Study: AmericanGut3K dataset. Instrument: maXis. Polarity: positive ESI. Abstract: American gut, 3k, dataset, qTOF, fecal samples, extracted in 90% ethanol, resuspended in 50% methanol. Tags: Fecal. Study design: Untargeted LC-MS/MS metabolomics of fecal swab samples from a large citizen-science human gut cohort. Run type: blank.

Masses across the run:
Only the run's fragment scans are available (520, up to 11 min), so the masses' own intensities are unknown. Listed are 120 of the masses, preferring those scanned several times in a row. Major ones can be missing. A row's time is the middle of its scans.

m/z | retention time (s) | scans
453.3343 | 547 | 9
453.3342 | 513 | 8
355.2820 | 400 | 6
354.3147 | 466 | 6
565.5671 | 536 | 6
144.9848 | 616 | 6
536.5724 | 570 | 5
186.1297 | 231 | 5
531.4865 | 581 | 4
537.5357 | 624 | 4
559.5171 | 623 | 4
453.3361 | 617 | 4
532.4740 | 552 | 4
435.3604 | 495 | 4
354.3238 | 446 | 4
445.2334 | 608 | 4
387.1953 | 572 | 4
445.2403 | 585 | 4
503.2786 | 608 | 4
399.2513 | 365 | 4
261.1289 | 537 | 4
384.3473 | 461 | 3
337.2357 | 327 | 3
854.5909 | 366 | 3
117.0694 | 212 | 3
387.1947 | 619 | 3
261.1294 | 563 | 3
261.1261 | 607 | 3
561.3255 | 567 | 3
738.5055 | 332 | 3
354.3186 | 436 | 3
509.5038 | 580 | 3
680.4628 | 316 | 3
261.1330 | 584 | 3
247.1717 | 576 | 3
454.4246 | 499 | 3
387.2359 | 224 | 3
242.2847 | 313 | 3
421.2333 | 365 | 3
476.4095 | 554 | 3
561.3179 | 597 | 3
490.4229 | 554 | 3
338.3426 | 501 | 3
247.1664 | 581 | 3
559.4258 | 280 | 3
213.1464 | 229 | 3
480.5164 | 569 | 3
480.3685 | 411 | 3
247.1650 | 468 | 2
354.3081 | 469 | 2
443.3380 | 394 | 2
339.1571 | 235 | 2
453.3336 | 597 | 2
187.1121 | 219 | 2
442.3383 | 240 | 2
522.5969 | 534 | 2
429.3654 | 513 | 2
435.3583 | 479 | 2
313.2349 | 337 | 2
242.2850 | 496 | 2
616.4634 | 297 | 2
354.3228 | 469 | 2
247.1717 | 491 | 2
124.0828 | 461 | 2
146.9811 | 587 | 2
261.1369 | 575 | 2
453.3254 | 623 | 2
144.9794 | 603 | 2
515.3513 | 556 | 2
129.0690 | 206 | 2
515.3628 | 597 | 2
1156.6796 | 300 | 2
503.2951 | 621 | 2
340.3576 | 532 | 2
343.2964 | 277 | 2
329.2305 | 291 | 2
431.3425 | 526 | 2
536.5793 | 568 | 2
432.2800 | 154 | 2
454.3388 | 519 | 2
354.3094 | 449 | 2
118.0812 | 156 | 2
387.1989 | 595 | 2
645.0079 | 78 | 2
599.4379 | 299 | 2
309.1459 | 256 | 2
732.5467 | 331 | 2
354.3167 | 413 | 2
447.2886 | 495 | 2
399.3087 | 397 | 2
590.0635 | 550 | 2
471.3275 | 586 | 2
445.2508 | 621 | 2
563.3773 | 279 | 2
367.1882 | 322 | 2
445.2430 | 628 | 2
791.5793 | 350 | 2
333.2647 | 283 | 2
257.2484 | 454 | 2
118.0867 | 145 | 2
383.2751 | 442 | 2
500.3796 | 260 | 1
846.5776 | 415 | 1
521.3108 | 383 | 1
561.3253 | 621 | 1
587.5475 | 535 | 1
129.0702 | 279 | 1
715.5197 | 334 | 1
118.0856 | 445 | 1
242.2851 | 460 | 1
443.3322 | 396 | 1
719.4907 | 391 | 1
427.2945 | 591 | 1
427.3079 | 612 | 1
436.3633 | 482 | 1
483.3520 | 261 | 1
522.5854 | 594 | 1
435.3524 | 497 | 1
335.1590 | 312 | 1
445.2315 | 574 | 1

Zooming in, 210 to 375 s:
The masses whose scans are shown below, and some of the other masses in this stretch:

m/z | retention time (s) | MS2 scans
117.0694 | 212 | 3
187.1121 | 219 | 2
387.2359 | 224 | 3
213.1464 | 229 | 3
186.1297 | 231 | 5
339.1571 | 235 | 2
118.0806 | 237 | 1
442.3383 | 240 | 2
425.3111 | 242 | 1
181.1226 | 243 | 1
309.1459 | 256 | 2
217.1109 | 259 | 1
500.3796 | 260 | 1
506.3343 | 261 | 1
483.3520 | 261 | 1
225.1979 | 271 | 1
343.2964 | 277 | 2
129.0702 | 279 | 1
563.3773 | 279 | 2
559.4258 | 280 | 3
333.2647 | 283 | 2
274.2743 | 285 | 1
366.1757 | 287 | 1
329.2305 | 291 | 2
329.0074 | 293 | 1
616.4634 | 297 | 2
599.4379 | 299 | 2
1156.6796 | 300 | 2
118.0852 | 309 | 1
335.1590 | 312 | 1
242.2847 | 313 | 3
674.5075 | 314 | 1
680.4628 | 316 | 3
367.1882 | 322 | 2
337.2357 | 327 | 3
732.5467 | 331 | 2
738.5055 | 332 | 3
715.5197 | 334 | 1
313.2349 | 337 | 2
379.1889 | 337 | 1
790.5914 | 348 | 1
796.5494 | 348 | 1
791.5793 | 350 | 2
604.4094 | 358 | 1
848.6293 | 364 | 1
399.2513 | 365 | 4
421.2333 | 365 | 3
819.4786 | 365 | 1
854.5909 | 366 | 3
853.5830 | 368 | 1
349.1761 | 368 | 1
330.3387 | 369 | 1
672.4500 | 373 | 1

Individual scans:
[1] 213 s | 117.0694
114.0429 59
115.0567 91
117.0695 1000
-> Ion formula C9H9+; adduct and structure open. A better scan would help confirm this.

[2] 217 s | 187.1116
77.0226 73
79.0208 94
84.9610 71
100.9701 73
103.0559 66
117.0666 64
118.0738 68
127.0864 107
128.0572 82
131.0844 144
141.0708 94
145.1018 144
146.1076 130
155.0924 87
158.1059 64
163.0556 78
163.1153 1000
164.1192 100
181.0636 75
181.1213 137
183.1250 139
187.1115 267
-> Best ion formula, uncertain: C13H15O+. The call may need more than this one scan. Some main peaks are unassigned, so the spectrum may be mixed.

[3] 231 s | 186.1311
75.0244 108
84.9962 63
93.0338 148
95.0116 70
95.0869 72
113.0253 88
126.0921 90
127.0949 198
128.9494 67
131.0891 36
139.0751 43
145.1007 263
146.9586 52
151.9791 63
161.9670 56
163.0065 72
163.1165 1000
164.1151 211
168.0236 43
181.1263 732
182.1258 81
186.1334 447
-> Formula: undetermined. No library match.

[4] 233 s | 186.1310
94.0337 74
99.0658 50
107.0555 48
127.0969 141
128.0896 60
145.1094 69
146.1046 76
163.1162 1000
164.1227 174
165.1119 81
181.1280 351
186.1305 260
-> Formula: undetermined. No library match.

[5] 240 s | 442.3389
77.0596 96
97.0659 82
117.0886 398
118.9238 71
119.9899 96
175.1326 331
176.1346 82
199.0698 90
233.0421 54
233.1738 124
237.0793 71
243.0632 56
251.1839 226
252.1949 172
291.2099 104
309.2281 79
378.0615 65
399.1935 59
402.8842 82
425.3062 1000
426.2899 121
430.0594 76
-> Best ion formula, uncertain: C21H48NO8+. A better scan would help confirm this.

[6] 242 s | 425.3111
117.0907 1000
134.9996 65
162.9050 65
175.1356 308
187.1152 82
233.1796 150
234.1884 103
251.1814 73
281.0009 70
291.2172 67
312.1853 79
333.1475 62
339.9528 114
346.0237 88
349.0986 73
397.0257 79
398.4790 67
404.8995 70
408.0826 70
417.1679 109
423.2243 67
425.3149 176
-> [M+H]+ of C21H44O8, probably PPG (7), CC(O)COC(C)COC(C)COC(C)COC(C)COC(C)COC(C)CO. (p = 0.83). Likely class: Organooxygen compounds.
Annotated peaks: 425.3149: C21H45O8+ (precursor) | 291.2172: C15H31O5+ | 117.0907: C6H13O2+
Candidates for C21H44O8 [M+H]+, with the chance of each: PPG (7), CC(O)COC(C)COC(C)COC(C)COC(C)COC(C)COC(C)CO (0.83) | something else (0.17)

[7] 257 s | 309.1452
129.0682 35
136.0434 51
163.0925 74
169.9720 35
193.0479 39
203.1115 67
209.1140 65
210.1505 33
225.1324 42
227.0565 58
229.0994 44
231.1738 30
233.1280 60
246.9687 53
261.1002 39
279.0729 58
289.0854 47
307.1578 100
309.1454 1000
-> Best ion formula, uncertain: C18H22NaO3+. This ion alone may not settle the call.

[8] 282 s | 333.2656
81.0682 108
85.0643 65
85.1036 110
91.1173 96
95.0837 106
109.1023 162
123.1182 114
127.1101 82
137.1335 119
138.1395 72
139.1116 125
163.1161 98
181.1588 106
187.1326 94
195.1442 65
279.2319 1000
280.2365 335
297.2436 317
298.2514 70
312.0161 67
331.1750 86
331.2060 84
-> Ion formula C18H37O5+; adduct and structure open. A better scan would help confirm this. (p = 0.93).
Annotated peaks: 297.2436: C18H33O3+ | 279.2319: C18H31O2+ | 187.1326: C10H19O3+ | 181.1588: C12H21O+ | 139.1116: C9H15O+ | 85.0643: C5H9O+

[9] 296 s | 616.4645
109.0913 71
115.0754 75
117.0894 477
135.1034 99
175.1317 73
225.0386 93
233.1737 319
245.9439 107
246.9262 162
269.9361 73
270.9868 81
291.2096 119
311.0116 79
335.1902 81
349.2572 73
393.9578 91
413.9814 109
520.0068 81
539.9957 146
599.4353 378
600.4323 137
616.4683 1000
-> Neutral losses: NH3 to 599.4353. Fragments with one fitting formula: 115.0754 C6H11O2+. Formula: undetermined. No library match.

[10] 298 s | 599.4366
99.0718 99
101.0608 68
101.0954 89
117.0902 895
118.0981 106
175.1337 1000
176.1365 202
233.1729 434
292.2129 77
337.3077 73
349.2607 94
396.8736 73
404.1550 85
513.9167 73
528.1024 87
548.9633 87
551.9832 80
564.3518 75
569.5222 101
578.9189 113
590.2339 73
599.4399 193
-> Ion formula C30H63O11+; adduct and structure open. (p = 0.98). Likely class: Organooxygen compounds.
Annotated peaks: 599.4399: C30H63O11+ (precursor) | 233.1729: C12H25O4+ | 117.0902: C6H13O2+ | 101.0954: C6H13O+

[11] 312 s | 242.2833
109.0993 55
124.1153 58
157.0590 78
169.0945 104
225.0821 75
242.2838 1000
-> Best ion formula, uncertain: C16H36N+.

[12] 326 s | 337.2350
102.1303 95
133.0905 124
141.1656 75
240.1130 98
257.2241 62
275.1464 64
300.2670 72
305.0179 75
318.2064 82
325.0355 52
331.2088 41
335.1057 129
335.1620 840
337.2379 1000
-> Best ion formula, uncertain: C20H33O4+. A better scan would help confirm this.

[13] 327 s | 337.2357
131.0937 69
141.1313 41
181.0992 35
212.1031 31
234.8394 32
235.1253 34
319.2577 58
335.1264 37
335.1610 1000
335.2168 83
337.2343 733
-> Best ion formula, uncertain: C20H33O4+. A better scan would help confirm this. Some main peaks are unassigned, so the spectrum may be mixed.

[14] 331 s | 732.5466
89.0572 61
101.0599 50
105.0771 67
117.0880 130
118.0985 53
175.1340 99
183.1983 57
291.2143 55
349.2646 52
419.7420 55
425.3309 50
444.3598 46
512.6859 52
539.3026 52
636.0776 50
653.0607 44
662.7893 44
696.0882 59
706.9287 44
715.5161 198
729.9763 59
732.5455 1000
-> Best ion formula, uncertain: C36H78NO13+.

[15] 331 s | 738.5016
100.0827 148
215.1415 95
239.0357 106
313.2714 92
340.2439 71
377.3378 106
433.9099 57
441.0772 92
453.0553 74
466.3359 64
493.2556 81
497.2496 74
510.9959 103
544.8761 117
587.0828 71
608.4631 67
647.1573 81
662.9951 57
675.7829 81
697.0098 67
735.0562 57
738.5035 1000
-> Best ion formula, uncertain: C41H73NO8P+. A better scan would help confirm this.

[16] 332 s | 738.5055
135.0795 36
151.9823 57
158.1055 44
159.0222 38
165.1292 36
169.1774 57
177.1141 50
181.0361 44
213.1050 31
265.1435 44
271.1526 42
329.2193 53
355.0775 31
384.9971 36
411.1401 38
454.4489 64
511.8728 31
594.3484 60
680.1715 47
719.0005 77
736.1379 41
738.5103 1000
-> Best ion formula, uncertain: C41H73NO8P+. A better scan would help confirm this.

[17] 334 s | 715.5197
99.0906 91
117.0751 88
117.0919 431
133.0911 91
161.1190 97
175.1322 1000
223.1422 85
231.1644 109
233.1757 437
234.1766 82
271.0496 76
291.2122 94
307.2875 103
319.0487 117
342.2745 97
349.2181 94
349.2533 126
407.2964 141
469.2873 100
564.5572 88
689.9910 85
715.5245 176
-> [M+H]+ of C36H74O13, probably PPG (12), CC(O)COC(C)COC(C)COC(C)COC(C)COC(C)COC(C)COC(C)COC(C)COC(C)COC(C)COC(C)CO. (p = 0.83). Likely class: Organooxygen compounds.
Annotated peaks: 715.5245: C36H75O13+ (precursor) | 349.2533: C25H33O+ | 233.1757: C12H25O4+ | 175.1322: C9H19O3+
Candidates for C36H74O13 [M+H]+, with the chance of each: PPG (12), CC(O)COC(C)COC(C)COC(C)COC(C)COC(C)COC(C)COC(C)COC(C)COC(C)COC(C)COC(C)CO (0.83) | something else (0.17)

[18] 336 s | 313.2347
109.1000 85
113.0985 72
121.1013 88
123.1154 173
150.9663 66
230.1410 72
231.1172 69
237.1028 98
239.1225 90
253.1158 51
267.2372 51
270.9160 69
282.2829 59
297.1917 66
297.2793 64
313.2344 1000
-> Ion formula C16H34NaO4+; adduct and structure open. This ion alone may not settle the call.

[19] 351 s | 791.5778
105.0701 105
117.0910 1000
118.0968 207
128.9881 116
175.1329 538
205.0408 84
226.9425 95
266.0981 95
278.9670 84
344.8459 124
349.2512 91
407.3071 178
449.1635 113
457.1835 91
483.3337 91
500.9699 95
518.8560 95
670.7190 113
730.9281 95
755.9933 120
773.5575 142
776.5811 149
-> Fragments with one fitting formula: 117.0910 C6H13O2+, 105.0701 C8H9+. Formula: undetermined. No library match.

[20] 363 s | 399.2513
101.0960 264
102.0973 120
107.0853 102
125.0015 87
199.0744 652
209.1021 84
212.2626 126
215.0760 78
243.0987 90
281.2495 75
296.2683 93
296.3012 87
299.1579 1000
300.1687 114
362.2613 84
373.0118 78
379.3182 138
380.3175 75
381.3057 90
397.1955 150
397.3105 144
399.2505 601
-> Ion formula C18H40O7P+; adduct and structure open.

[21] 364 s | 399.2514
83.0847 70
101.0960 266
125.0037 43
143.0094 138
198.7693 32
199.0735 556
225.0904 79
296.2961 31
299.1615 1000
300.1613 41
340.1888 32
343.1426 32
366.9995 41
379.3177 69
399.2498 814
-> [M+H]+ of C18H39O7P; probably Tri(butoxyethyl)phosphate, CCCCOCCOP(=O)(OCCOCCCC)OCCOCCCC or a near isomer. (p = 0.86). Likely class: Organic phosphoric acids and derivatives.
Annotated peaks: 399.2498: C18H40O7P+ (precursor) | 299.1615: C12H28O6P+ | 199.0735: C6H16O5P+ | 143.0094: C2H8O5P+ | 101.0960: C6H13O+ | 83.0847: C6H11+
Candidates for C18H39O7P [M+H]+, with the chance of each: Tri(butoxyethyl)phosphate, CCCCOCCOP(=O)(OCCOCCCC)OCCOCCCC (0.43) | something else (0.57)

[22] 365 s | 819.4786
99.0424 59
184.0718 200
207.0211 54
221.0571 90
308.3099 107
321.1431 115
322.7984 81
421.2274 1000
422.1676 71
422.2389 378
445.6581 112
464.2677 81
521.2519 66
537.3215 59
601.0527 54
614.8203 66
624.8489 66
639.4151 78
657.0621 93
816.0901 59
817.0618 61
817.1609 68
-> Comes out with scan 21, and together they fit one molecule, C18H39O7P, as [M+H]+ there and [2M+Na]+ here. That would make the ion C36H78NaO14P2+.
Annotated peaks: 639.4151: C30H66NaO8P2+ | 537.3215: C24H50NaO11+ | 321.1431: C12H27NaO6P+ | 99.0424: C3H8NaO2+

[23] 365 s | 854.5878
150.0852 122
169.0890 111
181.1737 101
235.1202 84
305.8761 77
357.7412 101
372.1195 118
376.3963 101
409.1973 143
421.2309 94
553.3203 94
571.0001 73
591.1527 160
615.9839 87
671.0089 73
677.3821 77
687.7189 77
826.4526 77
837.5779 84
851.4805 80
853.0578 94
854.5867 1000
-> Best ion formula, uncertain: C43H84NO15+. A better scan would help confirm this.

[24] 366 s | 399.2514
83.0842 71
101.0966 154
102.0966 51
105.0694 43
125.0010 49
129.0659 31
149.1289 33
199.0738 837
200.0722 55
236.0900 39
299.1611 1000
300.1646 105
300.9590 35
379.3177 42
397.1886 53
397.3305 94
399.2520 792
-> [M+H]+ of C18H39O7P, probably Tri(butoxyethyl)phosphate, CCCCOCCOP(=O)(OCCOCCCC)OCCOCCCC. (p = 0.89). Likely class: Organic phosphoric acids and derivatives. A better scan would help confirm this.
Annotated peaks: 399.2520: C18H40O7P+ (precursor) | 299.1611: C12H28O6P+ from *OP(=O)(OCCOCCCC)OCCOCCCC | 105.0694: C8H9+ | 101.0966: C6H13O+ from *CCOCCCC
Candidates for C18H39O7P [M+H]+, with the chance of each: Tri(butoxyethyl)phosphate, CCCCOCCOP(=O)(OCCOCCCC)OCCOCCCC (0.89) | something else (0.11)

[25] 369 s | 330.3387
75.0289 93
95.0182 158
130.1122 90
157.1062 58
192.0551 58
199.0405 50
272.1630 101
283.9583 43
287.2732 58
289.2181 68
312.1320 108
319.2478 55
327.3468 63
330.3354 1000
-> Best ion formula, uncertain: C20H44NO2+. A better scan would help confirm this.

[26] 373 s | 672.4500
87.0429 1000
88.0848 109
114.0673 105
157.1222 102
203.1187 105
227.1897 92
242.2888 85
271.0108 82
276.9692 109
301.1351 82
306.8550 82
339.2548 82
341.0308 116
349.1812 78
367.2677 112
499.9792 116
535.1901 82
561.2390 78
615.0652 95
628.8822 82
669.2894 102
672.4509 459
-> Fragments with one fitting formula: 157.1222 C9H17O2+, 87.0429 C4H7O2+. Formula: undetermined. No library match.

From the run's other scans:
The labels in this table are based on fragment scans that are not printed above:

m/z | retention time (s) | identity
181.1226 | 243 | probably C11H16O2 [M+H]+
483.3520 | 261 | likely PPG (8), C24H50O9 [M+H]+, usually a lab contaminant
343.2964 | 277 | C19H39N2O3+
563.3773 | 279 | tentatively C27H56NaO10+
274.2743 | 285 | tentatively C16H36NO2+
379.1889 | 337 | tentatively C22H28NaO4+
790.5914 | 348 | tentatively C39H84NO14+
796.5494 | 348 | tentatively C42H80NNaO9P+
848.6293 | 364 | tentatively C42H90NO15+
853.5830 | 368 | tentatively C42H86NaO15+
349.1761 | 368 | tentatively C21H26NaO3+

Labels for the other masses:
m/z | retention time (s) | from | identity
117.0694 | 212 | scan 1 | probably C9H9+
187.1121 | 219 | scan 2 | tentatively C13H15O+ (the spectrum may be mixed)
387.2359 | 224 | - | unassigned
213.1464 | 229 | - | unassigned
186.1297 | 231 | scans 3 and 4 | unassigned
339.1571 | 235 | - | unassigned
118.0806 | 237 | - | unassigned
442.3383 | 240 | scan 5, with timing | probably [M+NH4]+ of the molecule that gives 425.3111 (likely PPG (7)), usually a lab contaminant
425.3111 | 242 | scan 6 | likely PPG (7), C21H44O8 [M+H]+, usually a lab contaminant
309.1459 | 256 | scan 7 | tentatively C18H22NaO3+
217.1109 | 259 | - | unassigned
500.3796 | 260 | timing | probably [M+NH4]+ of the molecule that gives 483.3520 (likely PPG (8)), usually a lab contaminant
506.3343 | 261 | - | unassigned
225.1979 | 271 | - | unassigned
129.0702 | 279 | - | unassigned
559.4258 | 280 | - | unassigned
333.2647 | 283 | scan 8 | probably C18H37O5+
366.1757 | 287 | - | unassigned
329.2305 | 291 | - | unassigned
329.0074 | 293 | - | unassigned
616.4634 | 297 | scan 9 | unassigned
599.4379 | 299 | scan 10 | C30H63O11+
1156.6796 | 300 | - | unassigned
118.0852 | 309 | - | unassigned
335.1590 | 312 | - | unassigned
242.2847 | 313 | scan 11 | tentatively C16H36N+
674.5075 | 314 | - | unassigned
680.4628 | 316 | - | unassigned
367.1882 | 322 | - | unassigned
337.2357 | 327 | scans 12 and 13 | tentatively C20H33O4+
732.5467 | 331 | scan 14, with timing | probably [M+NH4]+ of the molecule that gives 715.5197 (likely PPG (12)), usually a lab contaminant
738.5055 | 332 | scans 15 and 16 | tentatively C41H73NO8P+
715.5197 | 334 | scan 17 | likely PPG (12), C36H74O13 [M+H]+, usually a lab contaminant
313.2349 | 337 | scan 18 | probably C16H34NaO4+
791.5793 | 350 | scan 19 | unassigned
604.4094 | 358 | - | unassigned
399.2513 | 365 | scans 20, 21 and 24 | likely Tri(butoxyethyl)phosphate or an isomer, C18H39O7P [M+H]+, usually a lab contaminant
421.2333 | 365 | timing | probably [M+Na]+ of the molecule that gives 399.2513 (likely Tri(butoxyethyl)phosphate or an isomer), usually a lab contaminant
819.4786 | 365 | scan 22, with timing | probably [2M+Na]+ of the molecule that gives 399.2513 (likely Tri(butoxyethyl)phosphate or an isomer), usually a lab contaminant
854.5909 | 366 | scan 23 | tentatively C43H84NO15+
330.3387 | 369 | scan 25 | tentatively C20H44NO2+
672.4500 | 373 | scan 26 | unassigned

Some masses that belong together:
- At 242 s, 2 masses probably come from one molecule, likely PPG (7) (C21H44O8), usually a lab contaminant: 425.3111 [M+H]+ and 442.3383 [M+NH4]+.
- At 261 s, 2 masses probably come from one molecule, likely PPG (8) (C24H50O9), usually a lab contaminant: 483.3520 [M+H]+ and 500.3796 [M+NH4]+.
- At 334 s, 2 masses probably come from one molecule, likely PPG (12) (C36H74O13), usually a lab contaminant: 715.5197 [M+H]+ and 732.5467 [M+NH4]+.
- At 365 s, 3 masses probably come from one molecule, likely Tri(butoxyethyl)phosphate or an isomer (C18H39O7P), usually a lab contaminant: 399.2513 [M+H]+, 421.2333 [M+Na]+ and 819.4786 [2M+Na]+.